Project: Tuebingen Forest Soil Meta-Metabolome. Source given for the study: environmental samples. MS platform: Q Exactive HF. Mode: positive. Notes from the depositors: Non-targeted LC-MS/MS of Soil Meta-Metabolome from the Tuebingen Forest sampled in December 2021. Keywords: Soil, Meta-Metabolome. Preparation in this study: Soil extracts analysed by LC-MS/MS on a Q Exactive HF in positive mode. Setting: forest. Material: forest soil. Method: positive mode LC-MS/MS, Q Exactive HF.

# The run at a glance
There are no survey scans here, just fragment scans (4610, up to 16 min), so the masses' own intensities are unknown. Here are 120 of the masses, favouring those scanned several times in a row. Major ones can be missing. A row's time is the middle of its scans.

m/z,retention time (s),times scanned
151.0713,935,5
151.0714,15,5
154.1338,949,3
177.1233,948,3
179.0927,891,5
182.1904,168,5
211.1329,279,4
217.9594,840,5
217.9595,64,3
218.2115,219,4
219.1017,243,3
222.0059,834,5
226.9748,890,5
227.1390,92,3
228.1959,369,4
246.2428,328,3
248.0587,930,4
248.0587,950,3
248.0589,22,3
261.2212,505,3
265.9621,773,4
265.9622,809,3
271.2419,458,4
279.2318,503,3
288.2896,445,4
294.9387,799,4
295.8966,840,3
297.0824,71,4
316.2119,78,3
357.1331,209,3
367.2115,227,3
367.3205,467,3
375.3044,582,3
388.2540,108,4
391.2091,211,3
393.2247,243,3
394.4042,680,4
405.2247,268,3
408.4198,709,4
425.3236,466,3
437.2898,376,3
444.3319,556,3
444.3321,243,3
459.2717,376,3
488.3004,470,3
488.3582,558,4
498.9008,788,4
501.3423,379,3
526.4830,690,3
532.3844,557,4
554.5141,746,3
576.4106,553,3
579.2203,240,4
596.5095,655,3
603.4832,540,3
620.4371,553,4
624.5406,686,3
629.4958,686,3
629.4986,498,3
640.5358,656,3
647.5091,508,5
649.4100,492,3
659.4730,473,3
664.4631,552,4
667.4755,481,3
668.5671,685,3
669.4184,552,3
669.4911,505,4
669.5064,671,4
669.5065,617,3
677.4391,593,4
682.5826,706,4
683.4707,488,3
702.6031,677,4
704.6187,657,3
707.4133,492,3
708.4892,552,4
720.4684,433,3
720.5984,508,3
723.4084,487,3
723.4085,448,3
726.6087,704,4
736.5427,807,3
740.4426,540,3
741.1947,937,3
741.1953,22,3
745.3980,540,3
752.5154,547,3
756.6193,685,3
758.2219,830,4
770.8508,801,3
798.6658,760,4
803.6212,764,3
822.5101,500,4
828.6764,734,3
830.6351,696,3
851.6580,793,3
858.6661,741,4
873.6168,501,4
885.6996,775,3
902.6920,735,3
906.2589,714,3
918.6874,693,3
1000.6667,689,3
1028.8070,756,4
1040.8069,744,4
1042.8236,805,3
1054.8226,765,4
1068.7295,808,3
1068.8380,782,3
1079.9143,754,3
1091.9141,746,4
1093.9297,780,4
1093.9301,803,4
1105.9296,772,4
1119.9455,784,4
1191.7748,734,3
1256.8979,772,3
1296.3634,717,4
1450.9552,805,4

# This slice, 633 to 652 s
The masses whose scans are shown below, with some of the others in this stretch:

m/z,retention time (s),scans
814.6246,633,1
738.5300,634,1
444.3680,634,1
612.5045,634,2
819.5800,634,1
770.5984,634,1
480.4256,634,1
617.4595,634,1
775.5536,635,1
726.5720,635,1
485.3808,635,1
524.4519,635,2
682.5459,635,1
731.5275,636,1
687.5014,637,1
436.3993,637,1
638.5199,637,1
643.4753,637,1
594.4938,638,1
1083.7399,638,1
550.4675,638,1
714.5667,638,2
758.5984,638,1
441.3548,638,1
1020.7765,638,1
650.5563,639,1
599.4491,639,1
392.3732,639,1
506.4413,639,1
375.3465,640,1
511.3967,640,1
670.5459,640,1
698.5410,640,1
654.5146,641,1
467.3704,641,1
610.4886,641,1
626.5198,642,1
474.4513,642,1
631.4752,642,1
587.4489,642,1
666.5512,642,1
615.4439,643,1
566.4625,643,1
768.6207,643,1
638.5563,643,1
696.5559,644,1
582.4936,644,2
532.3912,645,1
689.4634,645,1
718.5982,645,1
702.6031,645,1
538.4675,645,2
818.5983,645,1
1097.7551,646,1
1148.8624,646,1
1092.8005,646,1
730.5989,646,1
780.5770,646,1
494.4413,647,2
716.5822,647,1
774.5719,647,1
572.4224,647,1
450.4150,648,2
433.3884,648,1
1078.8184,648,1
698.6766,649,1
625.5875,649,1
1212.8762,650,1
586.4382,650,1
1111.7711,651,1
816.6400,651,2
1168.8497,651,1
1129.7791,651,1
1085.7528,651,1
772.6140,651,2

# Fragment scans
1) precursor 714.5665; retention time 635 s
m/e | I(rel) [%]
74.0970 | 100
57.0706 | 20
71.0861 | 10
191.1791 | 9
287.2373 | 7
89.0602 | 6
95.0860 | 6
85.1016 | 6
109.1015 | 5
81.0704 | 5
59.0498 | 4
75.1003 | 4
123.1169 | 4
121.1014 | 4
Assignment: Tentative composition C44H76NO6+.
Peak assignments: 57.0706: C4H9+ | 59.0498: C3H7O+ | 71.0861: C5H11+ | 81.0704: C6H9+ | 85.1016: C6H13+ | 95.0860: C7H11+ | 109.1015: C8H13+ | 191.1791: C14H23+ | 287.2373: C20H31O+

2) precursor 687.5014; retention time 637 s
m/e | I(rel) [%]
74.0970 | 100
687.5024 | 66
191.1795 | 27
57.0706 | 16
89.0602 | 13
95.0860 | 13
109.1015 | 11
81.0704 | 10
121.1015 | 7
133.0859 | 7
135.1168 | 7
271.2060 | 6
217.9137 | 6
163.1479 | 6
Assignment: Tentative composition C36H72NaO10+. Another ion of the same compound would help confirm this.

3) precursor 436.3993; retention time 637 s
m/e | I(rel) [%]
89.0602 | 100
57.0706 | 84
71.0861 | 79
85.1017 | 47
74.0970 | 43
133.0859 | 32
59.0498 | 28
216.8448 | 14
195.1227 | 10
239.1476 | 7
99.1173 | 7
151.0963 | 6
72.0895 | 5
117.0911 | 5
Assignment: Ion formula C24H54NO5+; adduct and structure open. Likely class: Organooxygen compounds.
Peak assignments: 57.0706: C4H9+ | 59.0498: C3H7O+ | 71.0861: C5H11+ | 85.1017: C6H13+ | 99.1173: C7H15+ | 117.0911: C6H13O2+ | 151.0963: C6H15O4+ | 195.1227: C8H19O5+

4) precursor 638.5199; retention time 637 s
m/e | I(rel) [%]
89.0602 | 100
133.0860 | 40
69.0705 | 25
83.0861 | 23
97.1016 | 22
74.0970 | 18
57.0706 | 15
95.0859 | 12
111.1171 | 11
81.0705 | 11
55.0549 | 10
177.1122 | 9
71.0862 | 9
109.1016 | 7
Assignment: Tentatively CCCCCCCCC=CCCCCCCCCOCCOCCOCCOCCOCCOCCOCCOCCO or a related isomer (C34H68O9, [M+NH4]+). Likely class: Organooxygen compounds.
Peak assignments: 55.0549: C4H7+ | 57.0706: C4H9+ | 69.0705: C5H9+ | 71.0862: C5H11+ | 81.0705: C6H9+ | 83.0861: C6H11+ | 95.0859: C7H11+ | 97.1016: C7H13+ | 109.1016: C8H13+ | 111.1171: C8H15+

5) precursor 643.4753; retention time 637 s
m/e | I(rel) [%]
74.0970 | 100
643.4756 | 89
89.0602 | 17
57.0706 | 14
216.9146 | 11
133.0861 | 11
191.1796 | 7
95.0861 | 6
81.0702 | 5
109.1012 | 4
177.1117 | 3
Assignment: Appears at about the same time as scan 4, and together they fit one molecule, C34H68O9, as [M+NH4]+ there and [M+Na]+ here. That would make the ion C34H68NaO9+.

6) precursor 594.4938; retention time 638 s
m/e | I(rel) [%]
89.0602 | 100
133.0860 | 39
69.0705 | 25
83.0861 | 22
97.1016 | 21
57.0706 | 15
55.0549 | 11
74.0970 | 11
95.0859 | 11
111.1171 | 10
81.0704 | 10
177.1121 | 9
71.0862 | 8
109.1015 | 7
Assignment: Tentatively CCCCCCCCC=CCCCCCCCCOCCOCCOCCOCCOCCOCCOCCO or a related isomer (C32H64O8, [M+NH4]+). Likely class: Organooxygen compounds.
Peak assignments: 55.0549: C4H7+ | 57.0706: C4H9+ | 69.0705: C5H9+ | 71.0862: C5H11+ | 81.0704: C6H9+ | 83.0861: C6H11+ | 95.0859: C7H11+ | 97.1016: C7H13+ | 109.1015: C8H13+ | 111.1171: C8H15+

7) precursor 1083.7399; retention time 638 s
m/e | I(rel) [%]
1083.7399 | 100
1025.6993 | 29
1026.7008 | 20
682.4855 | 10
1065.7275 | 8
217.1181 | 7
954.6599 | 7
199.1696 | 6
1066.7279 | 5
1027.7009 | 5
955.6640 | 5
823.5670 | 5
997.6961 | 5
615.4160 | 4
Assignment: Formula: undetermined. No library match.

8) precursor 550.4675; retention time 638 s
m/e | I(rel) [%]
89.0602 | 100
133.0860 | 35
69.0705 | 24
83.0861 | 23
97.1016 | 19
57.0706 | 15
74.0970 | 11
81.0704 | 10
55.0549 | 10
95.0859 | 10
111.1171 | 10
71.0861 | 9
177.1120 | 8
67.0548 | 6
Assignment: Tentatively CCCCCCCCC=CCCCCCCCCOCCOCCOCCOCCOCCOCCO or a related isomer (C30H60O7, [M+NH4]+). Likely class: Organooxygen compounds.
Peak assignments: 55.0549: C4H7+ | 57.0706: C4H9+ | 67.0548: C5H7+ | 69.0705: C5H9+ | 71.0861: C5H11+ | 81.0704: C6H9+ | 83.0861: C6H11+ | 95.0859: C7H11+ | 97.1016: C7H13+ | 111.1171: C8H15+

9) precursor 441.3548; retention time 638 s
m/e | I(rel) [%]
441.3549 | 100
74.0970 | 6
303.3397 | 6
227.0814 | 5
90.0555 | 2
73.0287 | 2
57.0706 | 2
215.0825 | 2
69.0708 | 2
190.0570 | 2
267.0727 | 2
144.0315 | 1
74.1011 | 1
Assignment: Ion formula C24H50NaO5+; adduct and structure open. Another ion of the same compound would help confirm this.

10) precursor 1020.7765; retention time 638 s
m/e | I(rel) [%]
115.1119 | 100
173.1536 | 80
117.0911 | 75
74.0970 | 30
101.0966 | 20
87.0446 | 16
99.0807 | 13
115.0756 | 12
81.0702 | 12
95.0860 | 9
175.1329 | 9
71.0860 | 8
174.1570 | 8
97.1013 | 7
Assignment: Tentative composition C52H110NO17+.
Peak assignments: 71.0860: C5H11+ | 81.0702: C6H9+ | 87.0446: C4H7O2+ | 95.0860: C7H11+ | 97.1013: C7H13+ | 99.0807: C6H11O+ | 101.0966: C6H13O+ | 115.0756: C6H11O2+ | 115.1119: C7H15O+ | 117.0911: C6H13O2+ | 173.1536: C10H21O2+ | 175.1329: C9H19O3+

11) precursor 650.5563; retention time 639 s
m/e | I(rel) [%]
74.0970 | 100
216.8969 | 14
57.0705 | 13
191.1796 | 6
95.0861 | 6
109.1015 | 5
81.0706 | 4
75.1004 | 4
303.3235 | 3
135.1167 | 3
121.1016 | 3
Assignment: By mass alone: 95.0861 C7H11+. Candidate ion formulas, none certain: C36H76NO8+, score 0.25. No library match.

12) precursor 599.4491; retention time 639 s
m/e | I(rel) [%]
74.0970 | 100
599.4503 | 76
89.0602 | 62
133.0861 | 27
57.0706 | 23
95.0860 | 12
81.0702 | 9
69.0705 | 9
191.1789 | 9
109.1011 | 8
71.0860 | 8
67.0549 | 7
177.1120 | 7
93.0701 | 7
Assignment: Elutes with scan 6, and the two masses fit one molecule, C32H64O8, as [M+NH4]+ there and [M+Na]+ here. Without that clue: Tentative composition C37H60NO5+. The selected precursor is its M+1 isotope peak.

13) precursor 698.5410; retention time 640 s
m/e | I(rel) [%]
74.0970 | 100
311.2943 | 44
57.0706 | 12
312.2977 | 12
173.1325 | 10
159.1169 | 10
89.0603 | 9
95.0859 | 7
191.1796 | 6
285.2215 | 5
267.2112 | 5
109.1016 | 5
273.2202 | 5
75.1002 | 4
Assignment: By mass alone: 173.1325 C13H17+, 109.1016 C8H13+, 95.0859 C7H11+, 89.0603 C4H9O2+. Formula: undetermined. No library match.

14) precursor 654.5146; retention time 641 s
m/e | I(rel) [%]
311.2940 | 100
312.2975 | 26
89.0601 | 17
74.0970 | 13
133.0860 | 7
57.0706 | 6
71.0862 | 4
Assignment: [M+NH4]+ of C34H68O10; probably CCCCCCCCCCCCCCCCCC(=O)OCCOCCOCCOCCOCCOCCOCCOCCO or a near isomer. Likely class: Fatty Acyls.
Peak assignments: 57.0706: C4H9+ | 311.2940: C20H39O2+

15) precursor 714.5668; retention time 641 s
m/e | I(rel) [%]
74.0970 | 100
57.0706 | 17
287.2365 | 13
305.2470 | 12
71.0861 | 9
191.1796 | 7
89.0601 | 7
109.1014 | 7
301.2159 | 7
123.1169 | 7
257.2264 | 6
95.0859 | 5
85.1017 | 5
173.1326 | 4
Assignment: Tentative composition C44H76NO6+.
Peak assignments: 57.0706: C4H9+ | 71.0861: C5H11+ | 85.1017: C6H13+ | 95.0859: C7H11+ | 109.1014: C8H13+ | 173.1326: C13H17+ | 191.1796: C14H23+ | 257.2264: C19H29+ | 287.2365: C20H31O+ | 301.2159: C20H29O2+ | 305.2470: C20H33O2+

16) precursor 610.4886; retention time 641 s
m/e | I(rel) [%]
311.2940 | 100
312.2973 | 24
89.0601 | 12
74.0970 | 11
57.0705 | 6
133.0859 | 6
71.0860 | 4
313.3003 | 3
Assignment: Tentatively CCCCCCCCCCCCCCCCCC(=O)OCCOCCOCCOCCOCCOCCOCCO or a related isomer (C32H64O9, [M+NH4]+).
Peak assignments: 57.0705: C4H9+ | 71.0860: C5H11+ | 311.2940: C20H39O2+

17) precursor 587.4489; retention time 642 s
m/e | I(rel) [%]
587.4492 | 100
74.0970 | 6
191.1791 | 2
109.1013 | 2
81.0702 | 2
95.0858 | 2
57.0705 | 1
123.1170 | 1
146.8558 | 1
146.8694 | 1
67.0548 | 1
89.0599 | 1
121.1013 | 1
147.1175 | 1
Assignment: Ion formula C31H64NaO8+; adduct and structure open. Likely class: Organooxygen compounds. Another ion of the same compound would help confirm this.
Peak assignments: 57.0705: C4H9+ | 67.0548: C5H7+ | 81.0702: C6H9+ | 95.0858: C7H11+ | 109.1013: C8H13+ | 191.1791: C14H23+ | 587.4492: C31H64NaO8+ (precursor)

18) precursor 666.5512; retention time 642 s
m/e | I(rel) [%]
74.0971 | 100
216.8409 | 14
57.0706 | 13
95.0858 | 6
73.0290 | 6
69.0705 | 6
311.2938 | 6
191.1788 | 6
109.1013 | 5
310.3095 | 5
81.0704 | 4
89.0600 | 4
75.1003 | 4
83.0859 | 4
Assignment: By mass alone: 109.1013 C8H13+, 95.0858 C7H11+. Formula: undetermined. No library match.

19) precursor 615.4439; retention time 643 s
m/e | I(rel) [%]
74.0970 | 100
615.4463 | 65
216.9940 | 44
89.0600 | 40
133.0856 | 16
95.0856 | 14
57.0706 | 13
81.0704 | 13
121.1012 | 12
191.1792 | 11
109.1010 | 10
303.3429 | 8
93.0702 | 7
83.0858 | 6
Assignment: Appears at about the same time as scan 16, and together they fit one molecule, C32H64O9, as [M+NH4]+ there and [M+Na]+ here. That would make the ion C32H64NaO9+.

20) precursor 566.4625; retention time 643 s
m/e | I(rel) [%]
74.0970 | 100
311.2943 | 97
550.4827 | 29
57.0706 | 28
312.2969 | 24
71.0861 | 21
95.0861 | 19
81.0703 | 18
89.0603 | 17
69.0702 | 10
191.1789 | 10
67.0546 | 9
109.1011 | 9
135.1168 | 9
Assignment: Tentative composition C30H64NO8+.
Peak assignments: 57.0706: C4H9+ | 67.0546: C5H7+ | 69.0702: C5H9+ | 71.0861: C5H11+ | 81.0703: C6H9+ | 95.0861: C7H11+ | 109.1011: C8H13+ | 191.1789: C14H23+ | 311.2943: C20H39O2+

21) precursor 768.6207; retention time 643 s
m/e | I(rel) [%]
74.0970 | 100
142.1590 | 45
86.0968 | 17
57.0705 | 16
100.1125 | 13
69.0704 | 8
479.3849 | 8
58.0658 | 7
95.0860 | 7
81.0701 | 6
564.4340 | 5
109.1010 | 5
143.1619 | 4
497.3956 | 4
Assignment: By mass alone: 142.1590 C9H20N+, 100.1125 C6H14N+, 95.0860 C7H11+, 86.0968 C5H12N+, 81.0701 C6H9+, 74.0970 C4H12N+, 69.0704 C5H9+. Often a marker: 86.0968 (leucine or isoleucine immonium); isomers are possible. Formula: undetermined. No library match.

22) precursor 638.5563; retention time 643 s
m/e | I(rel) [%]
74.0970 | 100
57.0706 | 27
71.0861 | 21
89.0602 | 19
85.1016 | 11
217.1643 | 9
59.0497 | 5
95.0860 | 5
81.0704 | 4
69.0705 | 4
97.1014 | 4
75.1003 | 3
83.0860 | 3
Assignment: By mass alone: 89.0602 C4H9O2+, 85.1016 C6H13+, 59.0497 C3H7O+. Often a marker: 89.0602 (polyethylene glycol unit); isomers are possible. Formula: undetermined. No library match.

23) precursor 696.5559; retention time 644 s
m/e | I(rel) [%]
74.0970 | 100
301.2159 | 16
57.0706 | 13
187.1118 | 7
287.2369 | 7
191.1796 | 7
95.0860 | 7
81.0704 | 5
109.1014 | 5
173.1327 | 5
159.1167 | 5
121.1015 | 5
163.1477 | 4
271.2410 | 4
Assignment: By mass alone: 173.1327 C13H17+, 109.1014 C8H13+, 95.0860 C7H11+, 81.0704 C6H9+. Formula: undetermined. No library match.

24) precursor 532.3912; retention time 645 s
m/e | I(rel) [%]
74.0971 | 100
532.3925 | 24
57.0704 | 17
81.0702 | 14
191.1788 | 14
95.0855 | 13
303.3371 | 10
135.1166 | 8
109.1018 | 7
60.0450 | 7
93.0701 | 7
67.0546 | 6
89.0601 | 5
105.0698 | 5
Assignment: By mass alone: 105.0698 C8H9+, 95.0855 C7H11+, 93.0701 C7H9+, 89.0601 C4H9O2+, 81.0702 C6H9+, 67.0546 C5H7+, 57.0704 C4H9+. Formula: undetermined. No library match.

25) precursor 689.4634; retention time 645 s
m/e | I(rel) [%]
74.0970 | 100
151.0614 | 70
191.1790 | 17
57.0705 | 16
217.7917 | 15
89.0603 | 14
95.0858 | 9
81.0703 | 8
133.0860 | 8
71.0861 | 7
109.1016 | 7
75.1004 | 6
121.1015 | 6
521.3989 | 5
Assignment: By mass alone: 151.0614 C6H7N4O+, 109.1016 C8H13+, 95.0858 C7H11+, 89.0603 C4H9O2+, 81.0703 C6H9+, 74.0970 C4H12N+, 71.0861 C5H11+. Formula: undetermined. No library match.

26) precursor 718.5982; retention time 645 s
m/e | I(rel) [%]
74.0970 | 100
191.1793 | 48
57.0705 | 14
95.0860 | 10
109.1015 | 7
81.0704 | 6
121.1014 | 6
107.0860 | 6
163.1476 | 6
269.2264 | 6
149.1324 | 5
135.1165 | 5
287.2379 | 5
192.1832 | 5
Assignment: Tentative composition C44H80NO6+.
Peak assignments: 57.0705: C4H9+ | 81.0704: C6H9+ | 95.0860: C7H11+ | 107.0860: C8H11+ | 109.1015: C8H13+ | 149.1324: C11H17+ | 163.1476: C12H19+ | 191.1793: C14H23+ | 269.2264: C20H29+ | 287.2379: C20H31O+

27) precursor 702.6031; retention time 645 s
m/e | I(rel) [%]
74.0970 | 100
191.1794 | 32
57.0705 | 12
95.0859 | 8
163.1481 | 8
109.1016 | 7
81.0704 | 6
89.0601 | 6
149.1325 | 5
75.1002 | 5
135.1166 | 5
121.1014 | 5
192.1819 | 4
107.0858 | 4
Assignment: Tentative composition C44H80NO5+.
Peak assignments: 57.0705: C4H9+ | 81.0704: C6H9+ | 95.0859: C7H11+ | 107.0858: C8H11+ | 109.1016: C8H13+ | 149.1325: C11H17+ | 163.1481: C12H19+ | 191.1794: C14H23+

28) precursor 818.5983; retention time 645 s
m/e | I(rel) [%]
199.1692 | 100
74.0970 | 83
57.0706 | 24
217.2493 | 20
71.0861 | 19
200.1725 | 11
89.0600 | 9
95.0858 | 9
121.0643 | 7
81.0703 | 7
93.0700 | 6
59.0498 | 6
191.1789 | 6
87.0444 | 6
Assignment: By mass alone: 95.0858 C7H11+, 93.0700 C7H9+, 89.0600 C4H9O2+, 87.0444 C4H7O2+, 81.0703 C6H9+, 71.0861 C5H11+. Formula: undetermined. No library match.

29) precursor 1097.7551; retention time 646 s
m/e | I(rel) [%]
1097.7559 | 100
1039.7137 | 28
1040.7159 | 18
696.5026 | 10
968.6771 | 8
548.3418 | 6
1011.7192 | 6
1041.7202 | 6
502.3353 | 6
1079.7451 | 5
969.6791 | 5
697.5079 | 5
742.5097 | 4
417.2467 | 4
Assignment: Tentatively CCC(C)CC(C)CC(C)CC1NC(=O)C(C(C)C)N(C)C(=O)C(C(C)CC)OC(=O)C(C(C)(C)O)N(C)C(=O)C(CC(C)C)NC(=O)C(C(C)C)N(C)C(=O)C(C(C)CC)NC(=O)C2CCCN2C(=O)CN(C)C1=O or a related isomer (C57H102N8O11, [M+Na]+). Another ion of the same compound would help confirm this.
Peak assignments: 968.6771: C51H91N7NaO9+ loss of C6H11NO2 | 1011.7192: C53H96N8NaO9+ loss of C4H6O2 | 1039.7137: C54H96N8NaO10+ loss of C3H6O | 1079.7451: C57H100N8NaO10+ loss of H2O | 1097.7559: C57H102N8NaO11+ (precursor)

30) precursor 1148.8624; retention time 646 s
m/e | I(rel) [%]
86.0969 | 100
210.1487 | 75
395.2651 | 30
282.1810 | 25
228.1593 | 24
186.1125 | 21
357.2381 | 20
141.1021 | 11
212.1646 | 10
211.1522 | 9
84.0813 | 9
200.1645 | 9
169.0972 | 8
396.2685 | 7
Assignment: By mass alone: 169.0972 C8H13N2O2+, 141.1021 C7H13N2O+, 86.0969 C5H12N+, 84.0813 C5H10N+. Often a marker: 86.0969 (leucine or isoleucine immonium); isomers are possible. Formula: undetermined. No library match.

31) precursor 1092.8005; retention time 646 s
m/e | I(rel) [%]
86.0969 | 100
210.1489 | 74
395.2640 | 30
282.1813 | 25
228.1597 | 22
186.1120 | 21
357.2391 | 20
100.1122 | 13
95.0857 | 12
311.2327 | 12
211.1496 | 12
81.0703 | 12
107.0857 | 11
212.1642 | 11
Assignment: Comes out with scan 29, and the two masses fit one molecule, C57H102N8O11, as [M+Na]+ there and [M+NH4]+ here. Tentatively CCC(C)CC(C)CC(C)CC1NC(=O)C(C(C)C)N(C)C(=O)C(C(C)CC)OC(=O)C(C(C)(C)O)N(C)C(=O)C(CC(C)C)NC(=O)C(C(C)C)N(C)C(=O)C(C(C)CC)NC(=O)C2CCCN2C(=O)CN(C)C1=O or a related isomer (C57H102N8O11, [M+NH4]+).
Structure candidates for C57H102N8O11 [M+NH4]+, most likely first: CCC(C)CC(C)CC(C)CC1NC(=O)C(C(C)C)N(C)C(=O)C(C(C)CC)OC(=O)C(C(C)(C)O)N(C)C(=O)C(CC(C)C)NC(=O)C(C(C)C)N(C)C(=O)C(C(C)CC)NC(=O)C2CCCN2C(=O)CN(C)C1=O, p=43% | other, p=57%
Peak assignments: 81.0703: C6H9+ | 86.0969: C5H12N+ | 95.0857: C7H11+ | 100.1122: C6H14N+ | 107.0857: C8H11+ | 186.1120: C9H16NO3+ | 210.1489: C12H20NO2+ | 212.1642: C12H22NO2+ | 228.1597: C12H22NO3+ | 282.1813: C14H24N3O3+ | 311.2327: C17H31N2O3+ | 395.2640: C19H39O8+

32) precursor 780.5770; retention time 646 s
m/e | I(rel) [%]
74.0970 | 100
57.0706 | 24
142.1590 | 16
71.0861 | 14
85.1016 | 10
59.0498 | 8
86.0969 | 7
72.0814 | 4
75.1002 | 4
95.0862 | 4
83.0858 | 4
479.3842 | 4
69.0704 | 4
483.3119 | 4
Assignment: By mass alone: 142.1590 C9H20N+, 86.0969 C5H12N+, 85.1016 C6H13+, 74.0970 C4H12N+. Formula: undetermined. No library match.

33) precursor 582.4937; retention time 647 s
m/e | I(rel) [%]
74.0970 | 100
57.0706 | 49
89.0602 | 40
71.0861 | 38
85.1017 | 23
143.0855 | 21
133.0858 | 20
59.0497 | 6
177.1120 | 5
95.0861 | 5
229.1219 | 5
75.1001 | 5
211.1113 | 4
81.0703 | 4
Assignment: Tentative composition C31H68NO8+.
Peak assignments: 57.0706: C4H9+ | 59.0497: C3H7O+ | 71.0861: C5H11+ | 85.1017: C6H13+ | 95.0861: C7H11+ | 143.0855: C11H11+

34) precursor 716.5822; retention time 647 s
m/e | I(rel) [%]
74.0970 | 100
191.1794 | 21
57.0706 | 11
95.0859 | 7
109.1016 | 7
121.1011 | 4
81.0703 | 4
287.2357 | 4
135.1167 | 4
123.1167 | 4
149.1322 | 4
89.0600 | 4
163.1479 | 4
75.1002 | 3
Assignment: Candidate ion formulas, none certain: C44H78NO6+, score 0.88. If C44H78NO6+: fragment formulas: 191.1794 C14H23+, 109.1016 C8H13+, 95.0859 C7H11+, 81.0703 C6H9+, 57.0706 C4H9+. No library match.

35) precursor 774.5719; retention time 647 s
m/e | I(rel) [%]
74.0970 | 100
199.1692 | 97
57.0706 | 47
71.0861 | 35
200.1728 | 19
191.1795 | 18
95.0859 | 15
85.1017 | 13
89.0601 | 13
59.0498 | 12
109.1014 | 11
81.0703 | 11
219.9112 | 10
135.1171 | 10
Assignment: By mass alone: 109.1014 C8H13+, 95.0859 C7H11+, 89.0601 C4H9O2+, 85.1017 C6H13+, 81.0703 C6H9+, 74.0970 C4H12N+. Formula: undetermined. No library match.

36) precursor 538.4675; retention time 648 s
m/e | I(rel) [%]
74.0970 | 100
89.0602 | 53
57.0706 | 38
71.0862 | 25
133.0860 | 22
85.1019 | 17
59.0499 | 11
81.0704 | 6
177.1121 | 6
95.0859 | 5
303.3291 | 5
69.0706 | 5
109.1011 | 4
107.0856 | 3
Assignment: Tentative composition C29H64NO7+.
Peak assignments: 57.0706: C4H9+ | 59.0499: C3H7O+ | 69.0706: C5H9+ | 71.0862: C5H11+ | 81.0704: C6H9+ | 85.1019: C6H13+ | 95.0859: C7H11+ | 109.1011: C8H13+

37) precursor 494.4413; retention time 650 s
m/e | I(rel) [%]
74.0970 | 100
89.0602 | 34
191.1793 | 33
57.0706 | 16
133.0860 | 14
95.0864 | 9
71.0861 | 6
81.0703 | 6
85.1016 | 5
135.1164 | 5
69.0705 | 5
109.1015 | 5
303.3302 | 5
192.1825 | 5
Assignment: Tentative composition C27H60NO6+.
Peak assignments: 57.0706: C4H9+ | 69.0705: C5H9+ | 71.0861: C5H11+ | 81.0703: C6H9+ | 85.1016: C6H13+ | 95.0864: C7H11+ | 109.1015: C8H13+ | 191.1793: C14H23+

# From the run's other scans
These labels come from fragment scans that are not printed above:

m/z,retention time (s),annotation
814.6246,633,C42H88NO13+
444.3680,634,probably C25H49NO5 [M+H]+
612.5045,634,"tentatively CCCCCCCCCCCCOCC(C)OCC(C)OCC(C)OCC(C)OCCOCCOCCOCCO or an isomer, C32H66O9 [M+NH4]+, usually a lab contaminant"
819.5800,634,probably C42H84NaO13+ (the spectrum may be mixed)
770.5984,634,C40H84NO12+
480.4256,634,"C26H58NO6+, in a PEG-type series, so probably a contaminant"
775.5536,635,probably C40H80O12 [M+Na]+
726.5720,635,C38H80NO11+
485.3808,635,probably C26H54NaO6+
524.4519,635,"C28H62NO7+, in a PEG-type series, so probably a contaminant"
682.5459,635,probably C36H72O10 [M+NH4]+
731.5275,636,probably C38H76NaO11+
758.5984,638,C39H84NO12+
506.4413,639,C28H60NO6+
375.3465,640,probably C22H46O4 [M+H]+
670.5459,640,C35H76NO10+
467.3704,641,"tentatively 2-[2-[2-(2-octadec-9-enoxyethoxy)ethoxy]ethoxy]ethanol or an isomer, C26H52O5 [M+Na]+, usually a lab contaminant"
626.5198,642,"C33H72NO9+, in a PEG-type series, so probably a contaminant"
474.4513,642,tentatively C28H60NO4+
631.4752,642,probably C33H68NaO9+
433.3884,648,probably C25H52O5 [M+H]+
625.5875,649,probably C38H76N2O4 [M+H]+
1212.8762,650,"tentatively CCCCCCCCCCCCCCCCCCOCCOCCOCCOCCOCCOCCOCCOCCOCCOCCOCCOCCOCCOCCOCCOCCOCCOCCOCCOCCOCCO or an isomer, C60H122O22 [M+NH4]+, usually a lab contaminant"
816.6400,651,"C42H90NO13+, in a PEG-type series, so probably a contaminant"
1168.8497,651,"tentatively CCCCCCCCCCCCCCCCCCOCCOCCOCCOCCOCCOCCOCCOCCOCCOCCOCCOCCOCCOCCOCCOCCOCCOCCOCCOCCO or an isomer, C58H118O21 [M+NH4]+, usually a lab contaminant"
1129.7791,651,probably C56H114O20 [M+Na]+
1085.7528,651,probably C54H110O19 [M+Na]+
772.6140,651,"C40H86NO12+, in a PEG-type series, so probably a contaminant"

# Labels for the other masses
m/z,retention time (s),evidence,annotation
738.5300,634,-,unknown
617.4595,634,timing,"probably [M+Na]+ of the molecule that gives 612.5045 (C32H66O9), usually a lab contaminant"
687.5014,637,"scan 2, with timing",probably [M+Na]+ of the molecule that gives 682.5459 (C36H72O10)
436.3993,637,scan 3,"C24H54NO5+, in a PEG-type series, so probably a contaminant"
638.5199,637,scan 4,"tentatively CCCCCCCCC=CCCCCCCCCOCCOCCOCCOCCOCCOCCOCCOCCO or an isomer, C34H68O9 [M+NH4]+, usually a lab contaminant"
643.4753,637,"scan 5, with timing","probably [M+Na]+ of the molecule that gives 638.5199 (tentatively CCCCCCCCC=CCCCCCCCCOCCOCCOCCOCCOCCOCCOCCOCCO or an isomer), usually a lab contaminant"
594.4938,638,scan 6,"tentatively CCCCCCCCC=CCCCCCCCCOCCOCCOCCOCCOCCOCCOCCO or an isomer, C32H64O8 [M+NH4]+, usually a lab contaminant"
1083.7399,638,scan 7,unknown
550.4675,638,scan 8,"tentatively CCCCCCCCC=CCCCCCCCCOCCOCCOCCOCCOCCOCCO or an isomer, C30H60O7 [M+NH4]+, usually a lab contaminant"
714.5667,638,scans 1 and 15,tentatively C44H76NO6+
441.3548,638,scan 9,probably C24H50NaO5+
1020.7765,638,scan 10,tentatively C52H110NO17+
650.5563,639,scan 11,unknown
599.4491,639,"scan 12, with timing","probably [M+Na]+ of the molecule that gives 594.4938 (tentatively CCCCCCCCC=CCCCCCCCCOCCOCCOCCOCCOCCOCCOCCO or an isomer), usually a lab contaminant"
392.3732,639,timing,probably [M+NH4]+ of the molecule that gives 375.3465 (C22H46O4)
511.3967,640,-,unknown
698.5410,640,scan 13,unknown
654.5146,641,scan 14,"likely CCCCCCCCCCCCCCCCCC(=O)OCCOCCOCCOCCOCCOCCOCCOCCO or an isomer, C34H68O10 [M+NH4]+, usually a lab contaminant"
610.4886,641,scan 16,"tentatively CCCCCCCCCCCCCCCCCC(=O)OCCOCCOCCOCCOCCOCCOCCO or an isomer, C32H64O9 [M+NH4]+, usually a lab contaminant"
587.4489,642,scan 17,probably C31H64NaO8+
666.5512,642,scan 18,unknown
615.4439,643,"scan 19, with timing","probably [M+Na]+ of the molecule that gives 610.4886 (tentatively CCCCCCCCCCCCCCCCCC(=O)OCCOCCOCCOCCOCCOCCOCCO or an isomer), usually a lab contaminant"
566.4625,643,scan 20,tentatively C30H64NO8+
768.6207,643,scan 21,unknown
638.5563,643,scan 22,unknown
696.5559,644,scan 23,unknown
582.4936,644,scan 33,"tentatively C31H68NO8+, in a PEG-type series, so probably a contaminant"
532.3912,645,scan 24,unknown
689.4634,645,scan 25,unknown
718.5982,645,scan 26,tentatively C44H80NO6+
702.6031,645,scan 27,tentatively C44H80NO5+
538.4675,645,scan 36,"tentatively C29H64NO7+, in a PEG-type series, so probably a contaminant"
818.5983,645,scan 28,unknown
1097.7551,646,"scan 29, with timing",probably [M+Na]+ of the molecule that gives 1092.8005 (C57H102N8O11)
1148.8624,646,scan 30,unknown
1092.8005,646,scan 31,"tentatively CCC(C)CC(C)CC(C)CC1NC(=O)C(C(C)C)N(C)C(=O)C(C(C)CC)OC(=O)C(C(C)(C)O)N(C)C(=O)C(CC(C)C)NC(=O)C(C(C)C)N(C)C(=O)C(C(C)CC)NC(=O)C2CCCN2C(=O)CN(C)C1=O or an isomer, C57H102N8O11 [M+NH4]+"
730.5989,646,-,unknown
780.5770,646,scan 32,unknown
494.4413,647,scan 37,"tentatively C27H60NO6+, in a PEG-type series, so probably a contaminant"
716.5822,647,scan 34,unknown
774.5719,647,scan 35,unknown
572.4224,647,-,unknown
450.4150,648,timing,probably [M+NH4]+ of the molecule that gives 433.3884 (C25H52O5)
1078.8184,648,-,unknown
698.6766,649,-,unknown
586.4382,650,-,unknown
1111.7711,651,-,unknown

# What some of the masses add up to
- At 634 s, 2 masses probably come from one molecule, tentatively CCCCCCCCCCCCOCC(C)OCC(C)OCC(C)OCC(C)OCCOCCOCCOCCO or an isomer (C32H66O9), usually a lab contaminant: 612.5045 [M+NH4]+ and 617.4595 [M+Na]+.
- At 635 s, 2 masses probably come from one molecule, C36H72O10: 682.5459 [M+NH4]+ and 687.5014 [M+Na]+.
- At 637 s, 2 masses probably come from one molecule, tentatively CCCCCCCCC=CCCCCCCCCOCCOCCOCCOCCOCCOCCOCCOCCO or an isomer (C34H68O9), usually a lab contaminant: 638.5199 [M+NH4]+ and 643.4753 [M+Na]+.
- At 638 s, 2 masses probably come from one molecule, tentatively CCCCCCCCC=CCCCCCCCCOCCOCCOCCOCCOCCOCCOCCO or an isomer (C32H64O8), usually a lab contaminant: 594.4938 [M+NH4]+ and 599.4491 [M+Na]+.
- At 640 s, 2 masses probably come from one molecule, C22H46O4: 375.3465 [M+H]+ and 392.3732 [M+NH4]+.
- At 641 s, 2 masses probably come from one molecule, tentatively CCCCCCCCCCCCCCCCCC(=O)OCCOCCOCCOCCOCCOCCOCCO or an isomer (C32H64O9), usually a lab contaminant: 610.4886 [M+NH4]+ and 615.4439 [M+Na]+.
- At 646 s, 2 masses probably come from one molecule, tentatively CCC(C)CC(C)CC(C)CC1NC(=O)C(C(C)C)N(C)C(=O)C(C(C)CC)OC(=O)C(C(C)(C)O)N(C)C(=O)C(CC(C)C)NC(=O)C(C(C)C)N(C)C(=O)C(C(C)CC)NC(=O)C2CCCN2C(=O)CN(C)C1=O or an isomer (C57H102N8O11): 1092.8005 [M+NH4]+ and 1097.7551 [M+Na]+.
- At 648 s, 2 masses probably come from one molecule, C25H52O5: 433.3884 [M+H]+ and 450.4150 [M+NH4]+.